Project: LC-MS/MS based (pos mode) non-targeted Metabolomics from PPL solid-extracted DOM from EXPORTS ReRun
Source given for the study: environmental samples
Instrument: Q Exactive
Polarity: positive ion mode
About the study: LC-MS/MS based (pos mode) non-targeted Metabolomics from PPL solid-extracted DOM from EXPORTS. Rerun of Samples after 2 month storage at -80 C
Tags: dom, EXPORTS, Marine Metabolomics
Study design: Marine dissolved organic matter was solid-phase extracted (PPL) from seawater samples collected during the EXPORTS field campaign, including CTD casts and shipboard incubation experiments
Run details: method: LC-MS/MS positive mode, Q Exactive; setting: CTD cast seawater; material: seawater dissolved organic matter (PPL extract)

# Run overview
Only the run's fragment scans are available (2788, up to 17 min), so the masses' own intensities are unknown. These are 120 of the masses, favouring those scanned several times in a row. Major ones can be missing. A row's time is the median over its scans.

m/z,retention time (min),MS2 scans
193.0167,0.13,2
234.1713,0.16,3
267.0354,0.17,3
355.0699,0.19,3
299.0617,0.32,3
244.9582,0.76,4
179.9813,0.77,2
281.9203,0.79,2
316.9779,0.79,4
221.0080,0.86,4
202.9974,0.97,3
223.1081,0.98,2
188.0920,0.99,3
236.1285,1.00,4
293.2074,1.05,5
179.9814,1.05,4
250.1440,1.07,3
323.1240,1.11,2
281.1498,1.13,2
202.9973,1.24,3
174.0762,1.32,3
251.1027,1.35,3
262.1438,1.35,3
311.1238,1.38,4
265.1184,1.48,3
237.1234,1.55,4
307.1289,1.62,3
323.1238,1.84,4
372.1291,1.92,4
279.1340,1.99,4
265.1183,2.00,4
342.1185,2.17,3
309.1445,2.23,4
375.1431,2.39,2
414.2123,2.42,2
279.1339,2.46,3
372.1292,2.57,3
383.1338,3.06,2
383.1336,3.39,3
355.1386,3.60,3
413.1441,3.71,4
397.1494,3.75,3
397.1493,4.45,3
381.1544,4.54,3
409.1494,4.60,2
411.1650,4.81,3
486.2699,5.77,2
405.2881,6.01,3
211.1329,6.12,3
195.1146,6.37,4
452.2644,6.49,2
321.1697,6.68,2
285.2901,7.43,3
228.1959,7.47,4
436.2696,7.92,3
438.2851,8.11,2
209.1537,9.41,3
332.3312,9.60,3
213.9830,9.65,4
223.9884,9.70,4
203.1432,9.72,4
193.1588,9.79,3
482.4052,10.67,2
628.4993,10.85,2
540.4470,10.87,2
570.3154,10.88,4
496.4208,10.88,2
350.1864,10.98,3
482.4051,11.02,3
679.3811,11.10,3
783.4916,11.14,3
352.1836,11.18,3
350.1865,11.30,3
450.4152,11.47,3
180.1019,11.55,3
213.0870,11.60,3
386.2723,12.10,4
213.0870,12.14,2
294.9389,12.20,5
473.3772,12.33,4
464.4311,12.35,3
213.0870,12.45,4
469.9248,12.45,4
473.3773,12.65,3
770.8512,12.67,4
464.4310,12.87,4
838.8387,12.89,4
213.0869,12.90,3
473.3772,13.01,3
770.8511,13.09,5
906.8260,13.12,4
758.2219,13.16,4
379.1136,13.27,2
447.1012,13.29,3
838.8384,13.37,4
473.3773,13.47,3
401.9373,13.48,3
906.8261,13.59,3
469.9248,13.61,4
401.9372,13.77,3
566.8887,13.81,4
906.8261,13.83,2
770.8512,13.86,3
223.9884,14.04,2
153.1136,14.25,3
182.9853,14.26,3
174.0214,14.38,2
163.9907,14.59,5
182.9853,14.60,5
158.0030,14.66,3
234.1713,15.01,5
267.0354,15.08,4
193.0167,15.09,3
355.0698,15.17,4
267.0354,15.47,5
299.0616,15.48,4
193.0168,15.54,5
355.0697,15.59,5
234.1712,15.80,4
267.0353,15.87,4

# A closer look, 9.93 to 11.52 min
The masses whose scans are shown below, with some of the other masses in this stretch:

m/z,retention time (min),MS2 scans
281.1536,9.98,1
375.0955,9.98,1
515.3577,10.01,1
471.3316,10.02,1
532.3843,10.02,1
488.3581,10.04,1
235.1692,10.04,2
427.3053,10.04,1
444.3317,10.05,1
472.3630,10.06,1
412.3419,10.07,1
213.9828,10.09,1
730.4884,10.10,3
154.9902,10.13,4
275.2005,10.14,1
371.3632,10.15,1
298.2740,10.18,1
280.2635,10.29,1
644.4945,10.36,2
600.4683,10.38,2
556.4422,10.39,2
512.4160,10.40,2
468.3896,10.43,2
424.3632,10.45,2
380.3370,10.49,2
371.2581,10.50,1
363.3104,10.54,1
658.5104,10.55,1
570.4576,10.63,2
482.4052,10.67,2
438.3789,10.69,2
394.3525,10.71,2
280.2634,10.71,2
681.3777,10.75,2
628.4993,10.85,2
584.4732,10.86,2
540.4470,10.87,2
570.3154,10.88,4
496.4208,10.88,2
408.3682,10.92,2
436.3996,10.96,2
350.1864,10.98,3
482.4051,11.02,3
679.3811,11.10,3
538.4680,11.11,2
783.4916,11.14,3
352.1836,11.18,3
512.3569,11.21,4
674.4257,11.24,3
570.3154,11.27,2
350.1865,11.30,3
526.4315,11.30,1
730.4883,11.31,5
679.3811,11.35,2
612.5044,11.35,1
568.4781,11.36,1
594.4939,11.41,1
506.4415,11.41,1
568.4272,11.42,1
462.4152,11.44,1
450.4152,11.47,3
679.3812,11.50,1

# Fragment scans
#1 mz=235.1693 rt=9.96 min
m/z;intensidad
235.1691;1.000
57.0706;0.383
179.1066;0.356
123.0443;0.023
[M+H]+ of C15H22O2, probably 3,5-Ditert-butyl-4-hydroxybenzaldehyde, CC(C)(C)c1cc(C=O)cc(C(C)(C)C)c1O.
Structure candidates for C15H22O2 [M+H]+, most likely first: 3,5-Ditert-butyl-4-hydroxybenzaldehyde, CC(C)(C)c1cc(C=O)cc(C(C)(C)C)c1O: 88%; 3,5-Di-tert-butylsalicylaldehyde, CC(C)(C)c1cc(C=O)c(O)c(C(C)(C)C)c1: 6%; other: 6%
Assigned peaks: 57.0706 C4H9+ from *C(C)(C)C; 123.0443 C7H7O2+ (C8H16 lost); 179.1066 C11H15O2+ from *c1cc(C=O)cc(C(C)(C)C)c1O; 235.1691 C15H23O2+ precursor

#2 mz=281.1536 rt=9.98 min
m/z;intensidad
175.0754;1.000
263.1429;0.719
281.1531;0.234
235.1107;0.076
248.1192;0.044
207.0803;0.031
C19H21O2+; most likely C19H20O2 as [M+H]+. No structure assigned.
Assigned peaks: 175.0754 C11H11O2+ (C8H10 lost); 263.1429 C19H19O+ (H2O lost); 281.1531 C19H21O2+ precursor

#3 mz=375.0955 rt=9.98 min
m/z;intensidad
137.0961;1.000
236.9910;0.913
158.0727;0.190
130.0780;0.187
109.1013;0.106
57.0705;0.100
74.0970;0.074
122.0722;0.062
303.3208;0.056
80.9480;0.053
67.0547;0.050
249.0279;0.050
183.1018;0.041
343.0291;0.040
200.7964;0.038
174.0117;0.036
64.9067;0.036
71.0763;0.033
Candidate ion formulas, none certain: C15H20ClN2O7+ 0.23. Fragments with one fitting formula: 137.0961 C9H13O+, 109.1013 C8H13+, 74.0970 C4H12N+, 57.0705 C4H9+.

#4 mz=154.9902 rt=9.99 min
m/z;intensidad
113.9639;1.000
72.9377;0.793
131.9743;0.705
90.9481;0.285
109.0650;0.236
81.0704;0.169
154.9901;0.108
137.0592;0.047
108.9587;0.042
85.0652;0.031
Likely inorganic or metal-containing ion.

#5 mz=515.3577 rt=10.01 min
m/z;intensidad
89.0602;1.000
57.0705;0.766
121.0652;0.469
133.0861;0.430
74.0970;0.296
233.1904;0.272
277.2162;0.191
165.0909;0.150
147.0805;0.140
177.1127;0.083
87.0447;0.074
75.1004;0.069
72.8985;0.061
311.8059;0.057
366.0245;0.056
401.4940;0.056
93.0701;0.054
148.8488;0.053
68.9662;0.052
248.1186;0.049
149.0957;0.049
[M+H]+ of C28H50O8, probably CC(C)(C)CC(C)(C)c1ccc(OCCOCCOCCOCCOCCOCCOCCO)cc1. Class: Benzene and substituted derivatives.
Structure candidates for C28H50O8 [M+H]+, most likely first: CC(C)(C)CC(C)(C)c1ccc(OCCOCCOCCOCCOCCOCCOCCO)cc1: 71%; other: 29%
Assigned peaks: 57.0705 C4H9+ from *C(C)(C)C; 87.0447 C4H7O2+; 93.0701 C7H9+; 121.0652 C8H9O+; 147.0805 C10H11O+; 149.0957 C10H13O+; 165.0909 C10H13O2+; 233.1904 C16H25O+ from *CCOc1ccc(C(C)(C)CC(C)(C)C)cc1; 277.2162 C18H29O2+ from *CCOCCOc1ccc(C(C)(C)CC(C)(C)C)cc1

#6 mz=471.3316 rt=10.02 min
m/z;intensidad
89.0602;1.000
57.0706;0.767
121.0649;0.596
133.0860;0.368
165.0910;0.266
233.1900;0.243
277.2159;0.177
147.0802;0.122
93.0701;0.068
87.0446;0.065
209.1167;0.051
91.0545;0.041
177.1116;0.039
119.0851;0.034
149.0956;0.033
[M+H]+ of C26H46O7, probably CC(C)(C)CC(C)(C)c1ccc(OCCOCCOCCOCCOCCOCCO)cc1. Class: Benzene and substituted derivatives.
Structure candidates for C26H46O7 [M+H]+, most likely first: CC(C)(C)CC(C)(C)c1ccc(OCCOCCOCCOCCOCCOCCO)cc1: 77%; other: 23%
Assigned peaks: 57.0706 C4H9+ from *C(C)(C)C; 87.0446 C4H7O2+; 91.0545 C7H7+; 93.0701 C7H9+; 121.0649 C8H9O+; 147.0802 C10H11O+; 165.0910 C10H13O2+; 233.1900 C16H25O+ from *CCOc1ccc(C(C)(C)CC(C)(C)C)cc1

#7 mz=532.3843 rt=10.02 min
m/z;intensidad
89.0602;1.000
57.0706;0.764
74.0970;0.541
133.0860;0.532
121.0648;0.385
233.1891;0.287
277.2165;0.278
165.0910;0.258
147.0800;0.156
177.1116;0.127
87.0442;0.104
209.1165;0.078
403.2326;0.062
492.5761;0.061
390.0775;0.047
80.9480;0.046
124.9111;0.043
Appears at about the same time as scan 5, and the two masses fit one molecule, C28H50O8, as [M+H]+ there and [M+NH4]+ here. That would make the ion C28H54NO8+.
Assigned peaks: 57.0706 C4H9+; 87.0442 C4H7O2+; 121.0648 C8H9O+; 147.0800 C10H11O+; 165.0910 C10H13O2+; 277.2165 C18H29O2+; 403.2326 C20H35O8+ (C8H19N lost)

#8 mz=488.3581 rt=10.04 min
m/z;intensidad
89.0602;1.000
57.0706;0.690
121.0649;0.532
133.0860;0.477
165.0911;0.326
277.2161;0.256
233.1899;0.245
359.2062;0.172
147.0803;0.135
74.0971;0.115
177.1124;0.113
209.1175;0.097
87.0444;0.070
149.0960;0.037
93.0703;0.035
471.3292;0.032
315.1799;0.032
Elutes with scan 6, and the two masses fit one molecule, C26H46O7, as [M+H]+ there and [M+NH4]+ here. [M+NH4]+ of C26H46O7, probably CC(C)(C)CC(C)(C)c1ccc(OCCOCCOCCOCCOCCOCCO)cc1. Class: Benzene and substituted derivatives.
Structure candidates for C26H46O7 [M+NH4]+, most likely first: CC(C)(C)CC(C)(C)c1ccc(OCCOCCOCCOCCOCCOCCO)cc1: 78%; other: 22%
Assigned peaks: 57.0706 C4H9+ from *C(C)(C)C; 87.0444 C4H7O2+; 121.0649 C8H9O+; 147.0803 C10H11O+; 165.0911 C10H13O2+; 209.1175 C12H17O3+; 233.1899 C16H25O+ from *CCOc1ccc(C(C)(C)CC(C)(C)C)cc1

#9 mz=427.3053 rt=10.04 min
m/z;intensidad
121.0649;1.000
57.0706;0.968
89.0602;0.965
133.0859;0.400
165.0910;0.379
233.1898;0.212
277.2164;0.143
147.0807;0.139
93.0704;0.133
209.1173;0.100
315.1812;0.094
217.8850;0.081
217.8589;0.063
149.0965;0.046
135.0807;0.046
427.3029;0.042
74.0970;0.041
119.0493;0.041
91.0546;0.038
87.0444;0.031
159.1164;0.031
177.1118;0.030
[M+H]+ of C24H42O6; best candidate, uncertain: CC(C)(C)CC(C)(C)c1ccc(OCCOCCOCCOCCOCCO)cc1. Class: Benzene and substituted derivatives.
Structure candidates for C24H42O6 [M+H]+, most likely first: CC(C)(C)CC(C)(C)c1ccc(OCCOCCOCCOCCOCCO)cc1: 69%; other: 31%
Assigned peaks: 57.0706 C4H9+; 93.0704 C7H9+; 119.0493 C8H7O+; 121.0649 C8H9O+; 135.0807 C9H11O+; 147.0807 C10H11O+; 149.0965 C10H13O+; 165.0910 C10H13O2+; 209.1173 C12H17O3+; 233.1898 C16H25O+ (C8H18O5 lost); 277.2164 C18H29O2+ (C6H14O4 lost); 315.1812 C16H27O6+ (C8H16 lost); 427.3029 C24H43O6+ precursor

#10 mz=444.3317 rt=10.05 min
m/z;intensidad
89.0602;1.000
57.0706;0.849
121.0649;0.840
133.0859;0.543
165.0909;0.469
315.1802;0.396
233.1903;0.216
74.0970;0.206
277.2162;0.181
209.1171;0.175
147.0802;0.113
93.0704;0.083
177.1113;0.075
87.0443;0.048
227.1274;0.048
Comes out with scan 9, and the two masses fit one molecule, C24H42O6, as [M+H]+ there and [M+NH4]+ here. So this ion is probably C24H46NO6+.
Assigned peaks: 57.0706 C4H9+; 87.0443 C4H7O2+; 93.0704 C7H9+; 121.0649 C8H9O+; 147.0802 C10H11O+; 165.0909 C10H13O2+; 209.1171 C12H17O3+; 227.1274 C12H19O4+; 233.1903 C16H25O+; 315.1802 C16H27O6+ (C8H19N lost)

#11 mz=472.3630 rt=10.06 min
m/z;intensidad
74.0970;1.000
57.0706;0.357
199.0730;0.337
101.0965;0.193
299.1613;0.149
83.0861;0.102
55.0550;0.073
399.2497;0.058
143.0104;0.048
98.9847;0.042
Fragments with one fitting formula: 101.0965 C6H13O+, 83.0861 C6H11+, 74.0970 C4H12N+.

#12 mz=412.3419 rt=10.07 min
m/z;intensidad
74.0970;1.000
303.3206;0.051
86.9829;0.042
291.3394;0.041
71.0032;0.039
The ion is C24H46NO4+.
Assigned peaks: 74.0970 C4H12N+

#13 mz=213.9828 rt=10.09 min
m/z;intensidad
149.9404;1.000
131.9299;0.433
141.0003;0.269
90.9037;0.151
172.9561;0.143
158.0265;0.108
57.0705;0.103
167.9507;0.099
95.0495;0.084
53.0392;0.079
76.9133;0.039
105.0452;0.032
Likely inorganic or metal-containing ion. This scan alone may not settle the call.

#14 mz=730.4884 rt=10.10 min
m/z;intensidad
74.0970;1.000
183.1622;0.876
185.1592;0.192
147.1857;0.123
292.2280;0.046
Candidate ion formulas, none certain: C42H68NO9+ 0.69. The first would be C42H67NO9 as [M+H]+. Under C42H68NO9+: fragment formulas: 292.2280 C18H30NO2+, 74.0970 C4H12N+.

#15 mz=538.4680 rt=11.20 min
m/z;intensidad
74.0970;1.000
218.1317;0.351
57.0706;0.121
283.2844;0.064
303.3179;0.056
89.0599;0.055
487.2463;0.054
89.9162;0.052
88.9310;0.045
Best ion formula, uncertain: C29H64NO7+. This scan alone may not settle the call.
Assigned peaks: 57.0706 C4H9+

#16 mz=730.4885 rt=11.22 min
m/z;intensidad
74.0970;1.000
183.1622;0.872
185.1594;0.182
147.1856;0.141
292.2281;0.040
Candidate ion formulas, none certain: C42H68NO9+ 0.50. Fragments with one fitting formula: 74.0970 C4H12N+.

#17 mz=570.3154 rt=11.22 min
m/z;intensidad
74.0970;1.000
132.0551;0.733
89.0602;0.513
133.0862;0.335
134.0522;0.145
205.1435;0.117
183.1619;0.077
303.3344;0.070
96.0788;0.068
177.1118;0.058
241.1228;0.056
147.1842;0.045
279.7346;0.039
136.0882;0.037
Candidate ion formulas, none certain: C27H50NNaO8P+ 0.10. Fragments with one fitting formula: 133.0862 C6H13O3+, 89.0602 C4H9O2+, 74.0970 C4H12N+.

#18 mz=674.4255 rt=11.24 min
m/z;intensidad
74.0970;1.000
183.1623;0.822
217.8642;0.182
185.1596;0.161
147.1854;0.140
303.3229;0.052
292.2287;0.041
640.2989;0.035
Candidate ion formulas, none certain: C38H60NO9+ 0.20. Fragments with one fitting formula: 74.0970 C4H12N+.

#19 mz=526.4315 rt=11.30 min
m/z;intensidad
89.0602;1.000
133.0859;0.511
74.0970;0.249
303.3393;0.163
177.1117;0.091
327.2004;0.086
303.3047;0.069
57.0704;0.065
Best ion formula, uncertain: C27H60NO8+. Class: Organooxygen compounds.
Assigned peaks: 57.0704 C4H9+

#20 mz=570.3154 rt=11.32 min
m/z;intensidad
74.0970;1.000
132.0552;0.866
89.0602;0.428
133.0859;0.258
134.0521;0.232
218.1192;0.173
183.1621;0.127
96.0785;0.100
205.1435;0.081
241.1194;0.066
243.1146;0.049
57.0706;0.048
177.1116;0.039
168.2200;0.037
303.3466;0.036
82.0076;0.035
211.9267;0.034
Fragments with one fitting formula: 133.0859 C6H13O3+, 89.0602 C4H9O2+, 74.0970 C4H12N+.

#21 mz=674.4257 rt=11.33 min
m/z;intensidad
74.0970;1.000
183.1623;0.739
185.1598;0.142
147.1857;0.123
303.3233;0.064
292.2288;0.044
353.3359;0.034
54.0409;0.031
Candidate ion formulas, none certain: C38H60NO9+ 0.23. Fragments with one fitting formula: 74.0970 C4H12N+.

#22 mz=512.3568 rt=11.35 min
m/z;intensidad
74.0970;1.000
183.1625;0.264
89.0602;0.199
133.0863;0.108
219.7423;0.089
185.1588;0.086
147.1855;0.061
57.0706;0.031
Candidate ion formulas, none certain: C28H50NO7+ 0.21. Fragments with one fitting formula: 133.0863 C6H13O3+, 89.0602 C4H9O2+, 74.0970 C4H12N+.

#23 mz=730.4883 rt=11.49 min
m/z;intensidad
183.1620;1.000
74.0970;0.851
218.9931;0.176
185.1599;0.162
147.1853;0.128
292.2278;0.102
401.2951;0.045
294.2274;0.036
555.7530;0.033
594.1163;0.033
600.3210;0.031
Candidate ion formulas, none certain: C42H68NO9+ 0.53. The first would be C42H67NO9 as [M+H]+. Under C42H68NO9+: assigned product ions: 292.2278 C18H30NO2+, 74.0970 C4H12N+.

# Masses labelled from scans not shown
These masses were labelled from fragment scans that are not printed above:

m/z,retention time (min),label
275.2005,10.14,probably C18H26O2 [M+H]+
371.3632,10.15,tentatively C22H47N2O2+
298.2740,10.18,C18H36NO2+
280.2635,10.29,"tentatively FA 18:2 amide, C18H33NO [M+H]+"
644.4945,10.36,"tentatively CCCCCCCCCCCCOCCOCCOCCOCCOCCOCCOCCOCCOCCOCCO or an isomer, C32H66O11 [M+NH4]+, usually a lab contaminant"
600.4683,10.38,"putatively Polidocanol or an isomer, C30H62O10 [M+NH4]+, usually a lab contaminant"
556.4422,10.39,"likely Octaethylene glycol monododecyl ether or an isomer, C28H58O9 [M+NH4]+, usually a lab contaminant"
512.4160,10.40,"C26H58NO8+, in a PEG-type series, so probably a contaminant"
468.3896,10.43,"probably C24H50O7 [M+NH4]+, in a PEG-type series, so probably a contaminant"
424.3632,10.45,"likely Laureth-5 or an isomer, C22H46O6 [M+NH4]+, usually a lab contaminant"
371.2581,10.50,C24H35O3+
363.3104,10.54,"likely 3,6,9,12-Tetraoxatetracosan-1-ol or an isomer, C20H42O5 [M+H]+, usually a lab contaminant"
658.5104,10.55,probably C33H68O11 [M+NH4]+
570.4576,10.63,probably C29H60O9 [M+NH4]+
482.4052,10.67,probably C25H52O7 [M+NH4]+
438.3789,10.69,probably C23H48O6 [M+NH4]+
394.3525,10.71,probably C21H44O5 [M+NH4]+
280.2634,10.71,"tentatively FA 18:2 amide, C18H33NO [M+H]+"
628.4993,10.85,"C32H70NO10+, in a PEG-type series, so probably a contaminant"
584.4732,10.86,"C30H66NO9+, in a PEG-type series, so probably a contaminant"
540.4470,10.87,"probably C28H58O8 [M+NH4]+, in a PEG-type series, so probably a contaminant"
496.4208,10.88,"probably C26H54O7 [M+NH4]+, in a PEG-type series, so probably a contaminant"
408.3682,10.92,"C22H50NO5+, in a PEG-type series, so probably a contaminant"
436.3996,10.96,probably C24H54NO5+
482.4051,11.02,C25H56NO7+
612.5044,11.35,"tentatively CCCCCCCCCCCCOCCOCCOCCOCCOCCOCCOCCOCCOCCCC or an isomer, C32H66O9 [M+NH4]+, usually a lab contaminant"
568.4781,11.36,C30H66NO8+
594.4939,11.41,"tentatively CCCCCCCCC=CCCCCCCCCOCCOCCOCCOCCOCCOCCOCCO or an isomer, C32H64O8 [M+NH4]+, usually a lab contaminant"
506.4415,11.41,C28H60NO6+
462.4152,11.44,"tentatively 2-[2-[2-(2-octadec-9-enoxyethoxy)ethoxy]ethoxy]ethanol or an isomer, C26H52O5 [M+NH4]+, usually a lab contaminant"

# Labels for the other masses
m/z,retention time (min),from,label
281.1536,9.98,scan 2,probably C19H20O2 [M+H]+
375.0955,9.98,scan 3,unknown
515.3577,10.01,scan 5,"likely CC(C)(C)CC(C)(C)c1ccc(OCCOCCOCCOCCOCCOCCOCCO)cc1, C28H50O8 [M+H]+, usually a lab contaminant"
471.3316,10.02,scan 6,"likely CC(C)(C)CC(C)(C)c1ccc(OCCOCCOCCOCCOCCOCCO)cc1, C26H46O7 [M+H]+, usually a lab contaminant"
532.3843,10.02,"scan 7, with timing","probably [M+NH4]+ of the molecule that gives 515.3577 (C28H50O8), usually a lab contaminant"
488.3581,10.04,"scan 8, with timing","probably [M+NH4]+ of the molecule that gives 471.3316 (C26H46O7), usually a lab contaminant"
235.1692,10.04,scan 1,"likely 3,5-Ditert-butyl-4-hydroxybenzaldehyde, C15H22O2 [M+H]+, usually a lab contaminant"
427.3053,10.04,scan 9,"tentatively CC(C)(C)CC(C)(C)c1ccc(OCCOCCOCCOCCOCCO)cc1, C24H42O6 [M+H]+, usually a lab contaminant"
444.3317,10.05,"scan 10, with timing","probably [M+NH4]+ of the molecule that gives 427.3053 (tentatively CC(C)(C)CC(C)(C)c1ccc(OCCOCCOCCOCCOCCO)cc1), usually a lab contaminant"
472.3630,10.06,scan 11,unknown
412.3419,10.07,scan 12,C24H46NO4+
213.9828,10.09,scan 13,probably an inorganic or metal-containing ion
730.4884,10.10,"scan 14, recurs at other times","unknown (perhaps background, or a peak's tail)"
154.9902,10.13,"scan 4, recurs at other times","probably an inorganic or metal-containing ion (perhaps background, or a peak's tail)"
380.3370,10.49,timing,"probably [M+NH4]+ of the molecule that gives 363.3104 (likely 3,6,9,12-Tetraoxatetracosan-1-ol or an isomer), usually a lab contaminant"
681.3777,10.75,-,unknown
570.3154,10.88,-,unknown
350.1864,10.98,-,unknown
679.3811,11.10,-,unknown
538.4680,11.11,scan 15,tentatively C29H64NO7+
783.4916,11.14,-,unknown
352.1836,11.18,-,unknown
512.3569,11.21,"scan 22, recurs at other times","unknown (perhaps background, or a peak's tail)"
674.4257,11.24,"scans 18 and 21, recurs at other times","unknown (perhaps background, or a peak's tail)"
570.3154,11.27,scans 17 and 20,unknown
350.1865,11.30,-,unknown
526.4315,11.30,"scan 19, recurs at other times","tentatively C27H60NO8+ (perhaps background, or a peak's tail)"
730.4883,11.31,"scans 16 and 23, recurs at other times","unknown (perhaps background, or a peak's tail)"
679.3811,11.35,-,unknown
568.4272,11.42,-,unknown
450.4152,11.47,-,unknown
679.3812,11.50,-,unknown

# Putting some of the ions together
- At 10.01 min, 2 masses probably come from one molecule, likely CC(C)(C)CC(C)(C)c1ccc(OCCOCCOCCOCCOCCOCCOCCO)cc1 (C28H50O8), usually a lab contaminant: 515.3577 [M+H]+ and 532.3843 [M+NH4]+.
- At 10.02 min, 2 masses probably come from one molecule, likely CC(C)(C)CC(C)(C)c1ccc(OCCOCCOCCOCCOCCOCCO)cc1 (C26H46O7), usually a lab contaminant: 471.3316 [M+H]+ and 488.3581 [M+NH4]+.
- At 10.04 min, 2 masses probably come from one molecule, tentatively CC(C)(C)CC(C)(C)c1ccc(OCCOCCOCCOCCOCCO)cc1 (C24H42O6), usually a lab contaminant: 427.3053 [M+H]+ and 444.3317 [M+NH4]+.
- At 10.54 min, 2 masses probably come from one molecule, likely 3,6,9,12-Tetraoxatetracosan-1-ol or an isomer (C20H42O5), usually a lab contaminant: 363.3104 [M+H]+ and 380.3370 [M+NH4]+.